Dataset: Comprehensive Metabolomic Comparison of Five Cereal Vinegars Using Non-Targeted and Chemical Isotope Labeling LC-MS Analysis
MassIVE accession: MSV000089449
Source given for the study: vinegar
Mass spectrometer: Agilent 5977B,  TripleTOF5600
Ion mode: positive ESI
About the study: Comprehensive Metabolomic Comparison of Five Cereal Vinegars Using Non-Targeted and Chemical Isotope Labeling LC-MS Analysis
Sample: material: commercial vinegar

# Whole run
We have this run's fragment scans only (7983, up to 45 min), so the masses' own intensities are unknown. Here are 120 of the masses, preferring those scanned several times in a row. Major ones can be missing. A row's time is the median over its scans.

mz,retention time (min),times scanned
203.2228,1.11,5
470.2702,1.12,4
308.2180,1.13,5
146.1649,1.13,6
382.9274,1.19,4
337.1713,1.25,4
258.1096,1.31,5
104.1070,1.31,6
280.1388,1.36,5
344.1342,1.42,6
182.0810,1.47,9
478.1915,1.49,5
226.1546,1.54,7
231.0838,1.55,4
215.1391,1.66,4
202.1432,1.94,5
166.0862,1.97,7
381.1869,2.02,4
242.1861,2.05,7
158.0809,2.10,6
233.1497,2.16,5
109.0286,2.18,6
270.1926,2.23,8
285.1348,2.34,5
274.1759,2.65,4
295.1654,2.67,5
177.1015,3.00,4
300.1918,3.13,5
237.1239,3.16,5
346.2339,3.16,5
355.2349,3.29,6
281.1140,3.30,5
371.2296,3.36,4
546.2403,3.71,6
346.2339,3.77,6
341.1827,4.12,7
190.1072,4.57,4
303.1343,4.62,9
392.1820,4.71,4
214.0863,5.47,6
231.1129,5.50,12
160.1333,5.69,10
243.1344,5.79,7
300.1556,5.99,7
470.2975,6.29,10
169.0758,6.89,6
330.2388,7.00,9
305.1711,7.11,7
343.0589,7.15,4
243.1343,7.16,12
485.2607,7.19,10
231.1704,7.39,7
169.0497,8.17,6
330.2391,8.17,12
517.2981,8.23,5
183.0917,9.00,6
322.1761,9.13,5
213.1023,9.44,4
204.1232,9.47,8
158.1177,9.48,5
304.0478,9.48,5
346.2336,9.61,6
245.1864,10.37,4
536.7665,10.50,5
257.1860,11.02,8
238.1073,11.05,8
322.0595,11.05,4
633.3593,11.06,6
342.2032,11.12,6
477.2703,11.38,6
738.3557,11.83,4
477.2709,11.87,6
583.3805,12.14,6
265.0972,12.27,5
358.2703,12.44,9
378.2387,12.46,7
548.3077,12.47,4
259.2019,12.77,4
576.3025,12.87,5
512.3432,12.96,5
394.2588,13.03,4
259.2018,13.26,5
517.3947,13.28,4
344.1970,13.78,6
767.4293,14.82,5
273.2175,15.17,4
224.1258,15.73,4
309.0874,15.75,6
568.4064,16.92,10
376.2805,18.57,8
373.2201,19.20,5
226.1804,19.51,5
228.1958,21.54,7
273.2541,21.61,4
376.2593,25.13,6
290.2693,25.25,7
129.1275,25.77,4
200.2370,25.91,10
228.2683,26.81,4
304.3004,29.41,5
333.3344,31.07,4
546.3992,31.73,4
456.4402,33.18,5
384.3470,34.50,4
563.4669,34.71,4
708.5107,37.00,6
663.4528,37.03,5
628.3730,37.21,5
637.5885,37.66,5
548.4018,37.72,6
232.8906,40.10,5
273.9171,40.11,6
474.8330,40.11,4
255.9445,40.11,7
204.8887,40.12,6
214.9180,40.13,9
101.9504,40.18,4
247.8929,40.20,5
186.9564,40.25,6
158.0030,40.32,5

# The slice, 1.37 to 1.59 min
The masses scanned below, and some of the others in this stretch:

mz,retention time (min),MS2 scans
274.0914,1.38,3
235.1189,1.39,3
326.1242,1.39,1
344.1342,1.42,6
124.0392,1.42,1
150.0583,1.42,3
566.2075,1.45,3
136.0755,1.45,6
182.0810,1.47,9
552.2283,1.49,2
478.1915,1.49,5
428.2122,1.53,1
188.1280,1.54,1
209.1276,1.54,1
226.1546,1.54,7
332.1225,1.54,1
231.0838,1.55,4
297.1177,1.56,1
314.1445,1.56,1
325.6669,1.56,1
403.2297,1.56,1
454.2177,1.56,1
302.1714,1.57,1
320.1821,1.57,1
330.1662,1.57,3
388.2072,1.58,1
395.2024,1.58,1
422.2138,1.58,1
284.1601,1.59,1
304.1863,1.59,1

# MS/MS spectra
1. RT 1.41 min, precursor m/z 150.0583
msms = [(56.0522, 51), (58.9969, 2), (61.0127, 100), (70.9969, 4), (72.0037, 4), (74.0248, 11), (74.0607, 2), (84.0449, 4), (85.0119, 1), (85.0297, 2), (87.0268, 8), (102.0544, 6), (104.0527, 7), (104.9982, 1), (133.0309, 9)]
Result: Ion formula C5H12NO2S+; adduct and structure open. Much of the strong signal is not assigned to this ion.

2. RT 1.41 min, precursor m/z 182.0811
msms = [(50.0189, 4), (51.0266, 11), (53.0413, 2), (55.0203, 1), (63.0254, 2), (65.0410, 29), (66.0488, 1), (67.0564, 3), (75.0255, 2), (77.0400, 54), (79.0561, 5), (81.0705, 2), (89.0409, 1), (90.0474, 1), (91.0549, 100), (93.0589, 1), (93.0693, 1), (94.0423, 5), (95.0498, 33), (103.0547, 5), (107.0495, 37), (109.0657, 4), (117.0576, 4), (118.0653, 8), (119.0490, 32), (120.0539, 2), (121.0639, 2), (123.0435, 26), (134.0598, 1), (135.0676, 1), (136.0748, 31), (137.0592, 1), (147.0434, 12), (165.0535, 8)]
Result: Putatively Tyrosine (C9H11NO3, [M+H]+): NC(Cc1ccc(O)cc1)C(=O)O Isomers are not excluded.
Fragment ions:
- 147.0434: C9H7O2+ (loss of H2O + NH3)
- 136.0748: C8H10NO+ tyrosine immonium
- 123.0435: C7H7O2+ (loss of C2H5NO)
- 119.0490: C8H7O+ (loss of CH5NO2)
- 118.0653: C8H8N+ (loss of CH2O2 + H2O)
- 109.0657: C7H9O+ from *Cc1ccc(O)cc1
- 107.0495: C7H7O+ hydroxybenzyl
- 103.0547: C8H7+ (loss of CH5NO3)
- 95.0498: C6H7O+ from *c1ccc(O)cc1
- 91.0549: C7H7+ benzyl/tropylium

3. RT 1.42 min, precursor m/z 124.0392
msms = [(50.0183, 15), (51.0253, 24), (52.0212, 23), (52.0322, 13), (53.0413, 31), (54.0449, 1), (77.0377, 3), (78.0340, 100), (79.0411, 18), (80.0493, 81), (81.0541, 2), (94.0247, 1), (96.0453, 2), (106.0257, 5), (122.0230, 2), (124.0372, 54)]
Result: Level 2: nicotinic acid | C6H5NO2 | [M+H]+ | O=C(O)c1cccnc1.
Fragment ions:
- 80.0493: C5H6N+ (loss of CO2)
- 79.0411: C5H5N+•
- 78.0340: C5H4N+ (loss of CH2O2)

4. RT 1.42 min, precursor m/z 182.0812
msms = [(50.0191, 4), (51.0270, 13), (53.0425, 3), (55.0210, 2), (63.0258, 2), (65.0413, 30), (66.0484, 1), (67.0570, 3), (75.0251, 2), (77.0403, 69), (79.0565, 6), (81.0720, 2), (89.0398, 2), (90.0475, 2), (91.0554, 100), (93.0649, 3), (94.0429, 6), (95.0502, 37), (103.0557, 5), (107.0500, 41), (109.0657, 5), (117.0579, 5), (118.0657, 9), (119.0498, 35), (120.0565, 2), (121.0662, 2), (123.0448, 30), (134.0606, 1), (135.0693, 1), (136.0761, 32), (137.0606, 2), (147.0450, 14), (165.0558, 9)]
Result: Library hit: Tyrosine; C9H11NO3; [M+H]+; NC(Cc1ccc(O)cc1)C(=O)O. Isomers are not excluded.
Fragment ions:
- 165.0558: C9H9O3+ (loss of NH3)
- 147.0450: C9H7O2+ (loss of H2O + NH3)
- 136.0761: C8H10NO+ tyrosine immonium
- 123.0448: C7H7O2+ (loss of C2H5NO)
- 119.0498: C8H7O+ (loss of CH5NO2)
- 118.0657: C8H8N+ (loss of CH2O2 + H2O)
- 109.0657: C7H9O+ from *Cc1ccc(O)cc1
- 107.0500: C7H7O+ hydroxybenzyl
- 95.0502: C6H7O+ from *c1ccc(O)cc1
- 91.0554: C7H7+ benzyl/tropylium

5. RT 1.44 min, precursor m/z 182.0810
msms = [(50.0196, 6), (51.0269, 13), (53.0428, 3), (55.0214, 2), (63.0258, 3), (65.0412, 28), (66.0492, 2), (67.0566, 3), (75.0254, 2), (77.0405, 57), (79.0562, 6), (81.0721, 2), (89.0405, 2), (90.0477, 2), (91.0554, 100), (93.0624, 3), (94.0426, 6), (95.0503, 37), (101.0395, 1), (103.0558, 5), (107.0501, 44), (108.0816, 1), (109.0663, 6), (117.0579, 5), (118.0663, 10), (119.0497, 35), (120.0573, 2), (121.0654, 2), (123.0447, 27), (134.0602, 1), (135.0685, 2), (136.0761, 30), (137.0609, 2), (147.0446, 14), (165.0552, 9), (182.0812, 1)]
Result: [M+H]+ of Tyrosine (C9H11NO3); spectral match. NC(Cc1ccc(O)cc1)C(=O)O.
Fragment ions:
- 182.0812: C9H12NO3+ (precursor)
- 165.0552: C9H9O3+ (loss of NH3)
- 147.0446: C9H7O2+ (loss of H2O + NH3)
- 136.0761: C8H10NO+ tyrosine immonium
- 123.0447: C7H7O2+ (loss of C2H5NO)
- 119.0497: C8H7O+ (loss of CH5NO2)
- 118.0663: C8H8N+ (loss of CH2O2 + H2O)
- 107.0501: C7H7O+ hydroxybenzyl
- 95.0503: C6H7O+ from *c1ccc(O)cc1
- 91.0554: C7H7+ benzyl/tropylium

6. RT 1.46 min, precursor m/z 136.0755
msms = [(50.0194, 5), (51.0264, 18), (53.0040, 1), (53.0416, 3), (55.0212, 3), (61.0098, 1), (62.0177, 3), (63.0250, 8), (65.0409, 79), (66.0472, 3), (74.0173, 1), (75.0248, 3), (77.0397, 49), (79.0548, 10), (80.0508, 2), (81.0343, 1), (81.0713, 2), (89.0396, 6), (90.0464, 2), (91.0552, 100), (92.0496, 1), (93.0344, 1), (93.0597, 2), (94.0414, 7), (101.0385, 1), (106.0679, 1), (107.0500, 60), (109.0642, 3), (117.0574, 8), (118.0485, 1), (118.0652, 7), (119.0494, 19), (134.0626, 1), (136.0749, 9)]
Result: Ion formula C8H10NO+; adduct and structure open. Possibly formed in the source. Estimated probability 1.00.
Fragment ions:
- 136.0749: C8H10NO+ (precursor)
- 119.0494: C8H7O+ (loss of NH3)
- 118.0652: C8H8N+ (loss of H2O)
- 107.0500: C7H7O+ (loss of CH3N)
- 91.0552: C7H7+ (loss of CH3NO)
- 89.0396: C7H5+ (loss of CH5NO)
- 79.0548: C6H7+ (loss of C2H3NO)
- 77.0397: C6H5+ (loss of C2H5NO)

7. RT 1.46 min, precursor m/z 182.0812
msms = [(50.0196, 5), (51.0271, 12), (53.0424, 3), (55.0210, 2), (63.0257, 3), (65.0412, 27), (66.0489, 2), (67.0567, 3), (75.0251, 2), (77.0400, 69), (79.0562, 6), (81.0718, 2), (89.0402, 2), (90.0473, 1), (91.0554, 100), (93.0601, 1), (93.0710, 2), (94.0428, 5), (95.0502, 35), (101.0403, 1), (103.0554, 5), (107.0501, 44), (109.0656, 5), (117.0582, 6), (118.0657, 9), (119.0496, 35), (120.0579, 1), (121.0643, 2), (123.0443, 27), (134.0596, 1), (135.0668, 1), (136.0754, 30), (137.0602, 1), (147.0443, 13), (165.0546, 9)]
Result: Tyrosine, C9H11NO3, [M+H]+, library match (level 2). SMILES c1cc(O)ccc1CC(N)C(=O)O.
Fragment ions:
- 165.0546: C9H9O3+ (loss of NH3)
- 147.0443: C9H7O2+ (loss of H2O + NH3)
- 136.0754: C8H10NO+ tyrosine immonium
- 123.0443: C7H7O2+ (loss of C2H5NO)
- 119.0496: C8H7O+ (loss of CH5NO2)
- 118.0657: C8H8N+ (loss of CH2O2 + H2O)
- 109.0656: C7H9O+ from *Cc1ccc(O)cc1
- 107.0501: C7H7O+ hydroxybenzyl
- 103.0554: C8H7+ (loss of CH5NO3)
- 95.0502: C6H7O+ from *c1ccc(O)cc1
- 91.0554: C7H7+ benzyl/tropylium

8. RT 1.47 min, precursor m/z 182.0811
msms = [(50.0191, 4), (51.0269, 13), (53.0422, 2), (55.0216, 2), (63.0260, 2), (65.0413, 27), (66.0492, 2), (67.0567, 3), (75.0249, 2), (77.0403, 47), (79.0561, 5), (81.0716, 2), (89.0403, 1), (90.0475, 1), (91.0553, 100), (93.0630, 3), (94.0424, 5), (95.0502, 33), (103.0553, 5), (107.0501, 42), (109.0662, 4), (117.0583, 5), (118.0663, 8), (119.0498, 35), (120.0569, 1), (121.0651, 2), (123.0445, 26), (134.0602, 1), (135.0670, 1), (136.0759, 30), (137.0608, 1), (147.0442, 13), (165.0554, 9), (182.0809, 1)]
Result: Level 2: Tyrosine | C9H11NO3 | [M+H]+ | NC(Cc1ccc(O)cc1)C(=O)O Isomers are not excluded.
Fragment ions:
- 182.0809: C9H12NO3+ (precursor)
- 165.0554: C9H9O3+ (loss of NH3)
- 147.0442: C9H7O2+ (loss of H2O + NH3)
- 136.0759: C8H10NO+ tyrosine immonium
- 123.0445: C7H7O2+ (loss of C2H5NO)
- 119.0498: C8H7O+ (loss of CH5NO2)
- 118.0663: C8H8N+ (loss of CH2O2 + H2O)
- 109.0662: C7H9O+ from *Cc1ccc(O)cc1
- 107.0501: C7H7O+ hydroxybenzyl
- 103.0553: C8H7+ (loss of CH5NO3)
- 95.0502: C6H7O+ from *c1ccc(O)cc1
- 91.0553: C7H7+ benzyl/tropylium

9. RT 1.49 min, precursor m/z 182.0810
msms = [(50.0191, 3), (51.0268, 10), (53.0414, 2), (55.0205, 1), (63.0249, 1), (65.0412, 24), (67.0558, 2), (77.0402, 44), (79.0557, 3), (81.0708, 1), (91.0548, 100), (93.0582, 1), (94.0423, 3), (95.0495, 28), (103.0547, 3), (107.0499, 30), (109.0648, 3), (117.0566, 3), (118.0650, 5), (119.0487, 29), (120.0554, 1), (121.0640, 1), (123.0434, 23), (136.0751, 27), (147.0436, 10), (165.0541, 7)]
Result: [M+H]+, C9H11NO3, NC(Cc1ccc(O)cc1)C(=O)O, Tyrosine [level 2] Isomers are not excluded.
Fragment ions:
- 165.0541: C9H9O3+ (loss of NH3)
- 147.0436: C9H7O2+ (loss of H2O + NH3)
- 136.0751: C8H10NO+ tyrosine immonium
- 123.0434: C7H7O2+ (loss of C2H5NO)
- 119.0487: C8H7O+ (loss of CH5NO2)
- 118.0650: C8H8N+ (loss of CH2O2 + H2O)
- 109.0648: C7H9O+ from *Cc1ccc(O)cc1
- 107.0499: C7H7O+ hydroxybenzyl
- 103.0547: C8H7+ (loss of CH5NO3)
- 95.0495: C6H7O+ from *c1ccc(O)cc1
- 91.0548: C7H7+ benzyl/tropylium

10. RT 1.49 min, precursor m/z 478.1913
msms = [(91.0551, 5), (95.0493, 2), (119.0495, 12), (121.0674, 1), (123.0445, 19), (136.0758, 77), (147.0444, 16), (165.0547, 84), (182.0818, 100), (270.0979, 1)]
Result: Best ion formula, uncertain: C20H32NO12+. Estimated probability 0.74.
Fragment ions:
- 182.0818: C9H12NO3+
- 165.0547: C9H9O3+
- 147.0444: C9H7O2+
- 136.0758: C8H10NO+
- 123.0445: C7H7O2+
- 119.0495: C8H7O+
- 91.0551: C7H7+

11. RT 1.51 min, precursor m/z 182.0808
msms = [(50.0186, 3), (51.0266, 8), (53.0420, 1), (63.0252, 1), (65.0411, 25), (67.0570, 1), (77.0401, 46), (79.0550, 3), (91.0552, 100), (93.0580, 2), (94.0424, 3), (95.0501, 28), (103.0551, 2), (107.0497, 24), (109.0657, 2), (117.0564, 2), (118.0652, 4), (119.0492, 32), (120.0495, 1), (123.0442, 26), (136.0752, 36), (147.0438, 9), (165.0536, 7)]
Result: Level 2: Tyrosine | C9H11NO3 | [M+H]+ | NC(Cc1ccc(O)cc1)C(=O)O Regioisomers cannot be ruled out by MS2.
Fragment ions:
- 147.0438: C9H7O2+ (loss of H2O + NH3)
- 136.0752: C8H10NO+ tyrosine immonium
- 123.0442: C7H7O2+ (loss of C2H5NO)
- 119.0492: C8H7O+ (loss of CH5NO2)
- 118.0652: C8H8N+ (loss of CH2O2 + H2O)
- 109.0657: C7H9O+ from *Cc1ccc(O)cc1
- 107.0497: C7H7O+ hydroxybenzyl
- 103.0551: C8H7+ (loss of CH5NO3)
- 95.0501: C6H7O+ from *c1ccc(O)cc1
- 91.0552: C7H7+ benzyl/tropylium
- 79.0550: C6H7+

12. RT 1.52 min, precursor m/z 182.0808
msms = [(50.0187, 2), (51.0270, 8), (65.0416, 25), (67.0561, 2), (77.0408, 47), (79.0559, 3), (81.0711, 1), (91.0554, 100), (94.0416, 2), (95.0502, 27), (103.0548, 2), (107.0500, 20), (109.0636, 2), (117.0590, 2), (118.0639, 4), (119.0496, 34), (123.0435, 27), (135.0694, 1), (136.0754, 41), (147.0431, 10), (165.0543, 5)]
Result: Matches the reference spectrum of Tyrosine. Formula C9H11NO3, ion [M+H]+, structure NC(Cc1ccc(O)cc1)C(=O)O.
Fragment ions:
- 165.0543: C9H9O3+ (loss of NH3)
- 136.0754: C8H10NO+ tyrosine immonium
- 123.0435: C7H7O2+ (loss of C2H5NO)
- 119.0496: C8H7O+ (loss of CH5NO2)
- 107.0500: C7H7O+ hydroxybenzyl
- 103.0548: C8H7+ (loss of CH5NO3)
- 95.0502: C6H7O+ from *c1ccc(O)cc1
- 91.0554: C7H7+ benzyl/tropylium

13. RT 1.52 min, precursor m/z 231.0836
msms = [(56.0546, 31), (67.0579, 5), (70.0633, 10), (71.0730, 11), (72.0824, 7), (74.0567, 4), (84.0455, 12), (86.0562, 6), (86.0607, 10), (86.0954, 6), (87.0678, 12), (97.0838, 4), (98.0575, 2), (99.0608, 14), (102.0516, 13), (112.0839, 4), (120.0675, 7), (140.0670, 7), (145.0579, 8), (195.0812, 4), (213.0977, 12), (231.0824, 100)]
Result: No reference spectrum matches. Formula: undetermined.

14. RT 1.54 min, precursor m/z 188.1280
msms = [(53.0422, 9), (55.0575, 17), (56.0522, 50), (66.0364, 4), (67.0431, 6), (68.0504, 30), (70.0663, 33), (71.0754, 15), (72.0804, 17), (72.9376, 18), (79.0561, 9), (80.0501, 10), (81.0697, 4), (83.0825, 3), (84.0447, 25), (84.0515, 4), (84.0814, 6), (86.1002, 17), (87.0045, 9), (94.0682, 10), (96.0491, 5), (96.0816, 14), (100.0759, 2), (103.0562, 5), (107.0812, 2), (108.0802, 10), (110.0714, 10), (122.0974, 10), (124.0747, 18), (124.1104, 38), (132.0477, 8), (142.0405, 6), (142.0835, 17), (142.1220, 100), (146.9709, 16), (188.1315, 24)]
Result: Likely formula C9H17NO3 ([M+H]+, ion C9H18NO3+). Estimated probability 0.93.
Fragment ions:
- 142.1220: C8H16NO+ (loss of CH2O2)
- 122.0974: C8H12N+
- 108.0802: C7H10N+
- 96.0816: C6H10N+ (loss of C3H8O3)
- 84.0814: C5H10N+
- 84.0447: C4H6NO+
- 81.0697: C6H9+
- 80.0501: C5H6N+
- 72.0804: C4H10N+
- 70.0663: C4H8N+
- 68.0504: C4H6N+
Structure candidates for C9H17NO3 [M+H]+, most likely first:
- 2-Butenyl-4-methyl-threonine, CC=CCC(C)C(O)C(N)C(=O)O: 0.07
- Hyacinthacine A4, CC1CCC2C(O)C(O)C(CO)N12: 0.03
- something else: 0.90

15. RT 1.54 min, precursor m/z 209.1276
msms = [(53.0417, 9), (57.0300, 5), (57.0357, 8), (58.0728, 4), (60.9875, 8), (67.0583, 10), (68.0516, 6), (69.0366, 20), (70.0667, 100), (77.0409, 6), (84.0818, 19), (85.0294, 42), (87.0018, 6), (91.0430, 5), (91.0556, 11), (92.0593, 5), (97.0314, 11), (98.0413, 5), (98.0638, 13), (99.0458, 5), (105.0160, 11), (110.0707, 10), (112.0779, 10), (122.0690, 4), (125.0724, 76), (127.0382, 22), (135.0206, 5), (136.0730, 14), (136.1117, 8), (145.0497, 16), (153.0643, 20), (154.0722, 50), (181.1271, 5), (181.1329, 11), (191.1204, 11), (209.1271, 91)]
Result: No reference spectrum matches. Formula: undetermined. Precursor loses CO to 181.1329. Fragments with one fitting formula: 85.0294 C4H5O2+, 84.0818 C5H10N+. Commonly read as 84.0818 (lysine or pipecolate immonium), though other structures fit.

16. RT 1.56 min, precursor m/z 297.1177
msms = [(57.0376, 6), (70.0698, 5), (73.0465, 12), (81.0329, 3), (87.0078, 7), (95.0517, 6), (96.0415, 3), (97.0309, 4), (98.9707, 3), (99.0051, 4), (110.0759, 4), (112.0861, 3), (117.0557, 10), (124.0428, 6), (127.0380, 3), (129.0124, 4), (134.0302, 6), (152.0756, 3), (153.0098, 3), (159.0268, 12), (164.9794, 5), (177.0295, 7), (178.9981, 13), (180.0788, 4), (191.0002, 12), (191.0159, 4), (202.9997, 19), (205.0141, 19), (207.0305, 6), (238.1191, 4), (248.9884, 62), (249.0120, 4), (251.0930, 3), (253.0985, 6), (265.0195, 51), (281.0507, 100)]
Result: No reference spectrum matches. Formula: undetermined. Precursor loses C6H12O6 to 117.0557. Fragments with one fitting formula: 87.0078 C3H3O3+.

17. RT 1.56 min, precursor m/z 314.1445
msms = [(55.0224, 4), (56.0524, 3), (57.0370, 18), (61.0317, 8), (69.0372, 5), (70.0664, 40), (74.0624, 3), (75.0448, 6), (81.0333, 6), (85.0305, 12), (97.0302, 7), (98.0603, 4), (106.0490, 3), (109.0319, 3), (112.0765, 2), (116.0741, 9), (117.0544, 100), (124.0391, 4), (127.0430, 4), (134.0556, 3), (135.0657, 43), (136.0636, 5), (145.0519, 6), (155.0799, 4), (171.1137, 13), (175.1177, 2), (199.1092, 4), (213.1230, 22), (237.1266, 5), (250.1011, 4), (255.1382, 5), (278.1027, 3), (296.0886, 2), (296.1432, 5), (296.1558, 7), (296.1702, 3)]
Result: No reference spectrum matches. Formula: undetermined. Fragments with one fitting formula: 117.0544 C5H9O3+, 75.0448 C3H7O2+, 70.0664 C4H8N+. Commonly read as 70.0664 (proline immonium), though other structures fit.

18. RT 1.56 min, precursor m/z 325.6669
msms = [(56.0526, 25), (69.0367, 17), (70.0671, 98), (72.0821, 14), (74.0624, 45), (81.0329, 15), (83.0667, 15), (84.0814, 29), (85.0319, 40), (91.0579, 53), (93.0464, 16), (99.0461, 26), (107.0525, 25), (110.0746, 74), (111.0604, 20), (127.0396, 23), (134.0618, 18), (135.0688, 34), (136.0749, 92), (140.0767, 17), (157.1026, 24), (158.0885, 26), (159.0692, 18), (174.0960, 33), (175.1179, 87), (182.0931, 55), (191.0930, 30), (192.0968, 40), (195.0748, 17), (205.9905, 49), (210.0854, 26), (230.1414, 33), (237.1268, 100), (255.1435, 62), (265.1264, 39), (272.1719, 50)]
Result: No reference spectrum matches. Formula: undetermined. Fragments with one fitting formula: 84.0814 C5H10N+, 72.0821 C4H10N+. Commonly read as 84.0814 (lysine or pipecolate immonium), though other structures fit.

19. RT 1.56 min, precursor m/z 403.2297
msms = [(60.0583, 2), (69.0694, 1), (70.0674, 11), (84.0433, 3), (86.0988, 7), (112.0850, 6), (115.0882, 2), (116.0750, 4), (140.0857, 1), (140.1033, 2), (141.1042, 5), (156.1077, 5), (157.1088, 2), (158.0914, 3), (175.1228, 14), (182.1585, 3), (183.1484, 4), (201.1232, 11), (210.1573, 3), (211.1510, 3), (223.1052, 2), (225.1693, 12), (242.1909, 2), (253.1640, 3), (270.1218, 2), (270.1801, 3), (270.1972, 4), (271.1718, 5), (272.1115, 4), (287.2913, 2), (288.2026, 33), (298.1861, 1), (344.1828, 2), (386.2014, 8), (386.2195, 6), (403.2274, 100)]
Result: Likely formula C16H30N6O6 ([M+H]+, ion C16H31N6O6+). Estimated probability 0.79.
Fragment ions:
- 403.2274: C16H31N6O6+ (precursor)
- 386.2014: C16H28N5O6+ (loss of NH3)
- 344.1828: C15H26N3O6+ (loss of CH5N3)
- 298.1861: C13H24N5O3+
- 288.2026: C12H26N5O3+
- 271.1718: C7H23N6O5+
- 223.1052: C6H15N4O5+
- 210.1573: C6H20N5O3+
- 201.1232: C9H17N2O3+
- 175.1228: C11H15N2+
- 69.0694: C5H9+
Structure candidates for C16H30N6O6 [M+H]+, most likely first:
- Asp-Ile-Arg, CCC(C)C(NC(=O)C(N)CC(=O)O)C(=O)NC(CCCN=C(N)N)C(=O)O: 0.29
- aspartylleucylarginine, CC(C)CC(NC(=O)C(N)CC(=O)O)C(=O)NC(CCCN=C(N)N)C(=O)O: 0.15
- leucylaspartylarginine, CC(C)CC(N)C(=O)NC(CC(=O)O)C(=O)NC(CCCN=C(N)N)C(=O)O: 0.03
- something else: 0.53

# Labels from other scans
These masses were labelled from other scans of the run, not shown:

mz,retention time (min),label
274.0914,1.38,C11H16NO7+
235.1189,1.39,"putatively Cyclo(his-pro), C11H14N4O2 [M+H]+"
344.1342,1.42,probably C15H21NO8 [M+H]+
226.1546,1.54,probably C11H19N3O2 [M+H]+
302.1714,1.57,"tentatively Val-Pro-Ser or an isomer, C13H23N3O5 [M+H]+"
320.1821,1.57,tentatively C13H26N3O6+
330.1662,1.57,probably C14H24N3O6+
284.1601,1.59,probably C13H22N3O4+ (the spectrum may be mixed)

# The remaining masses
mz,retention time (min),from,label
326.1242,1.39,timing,probably [M+H-H2O]+ of the molecule that gives 344.1342 (C15H21NO8)
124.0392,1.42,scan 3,"putatively nicotinic acid, C6H5NO2 [M+H]+"
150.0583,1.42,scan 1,probably C5H12NO2S+ (the spectrum may be mixed)
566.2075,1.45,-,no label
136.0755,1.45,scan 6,C8H10NO+
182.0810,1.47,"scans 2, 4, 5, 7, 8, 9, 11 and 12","putatively Tyrosine, C9H11NO3 [M+H]+"
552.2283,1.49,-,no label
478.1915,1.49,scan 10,tentatively C20H32NO12+
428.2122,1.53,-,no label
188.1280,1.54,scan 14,probably C9H17NO3 [M+H]+
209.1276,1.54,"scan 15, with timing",probably [M+H-NH3]+ of the molecule that gives 226.1546 (C11H19N3O2)
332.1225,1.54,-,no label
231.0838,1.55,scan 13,no label
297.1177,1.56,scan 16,no label
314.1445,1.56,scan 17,no label
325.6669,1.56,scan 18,no label
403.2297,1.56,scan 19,probably C16H30N6O6 [M+H]+
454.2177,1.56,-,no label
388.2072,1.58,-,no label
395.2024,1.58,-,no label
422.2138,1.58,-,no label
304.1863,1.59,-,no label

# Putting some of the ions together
- At 1.42 min, 2 masses probably come from one molecule, C15H21NO8: 344.1342 [M+H]+ and 326.1242 [M+H-H2O]+.
- At 1.54 min, 2 masses probably come from one molecule, C11H19N3O2: 226.1546 [M+H]+ and 209.1276 [M+H-NH3]+.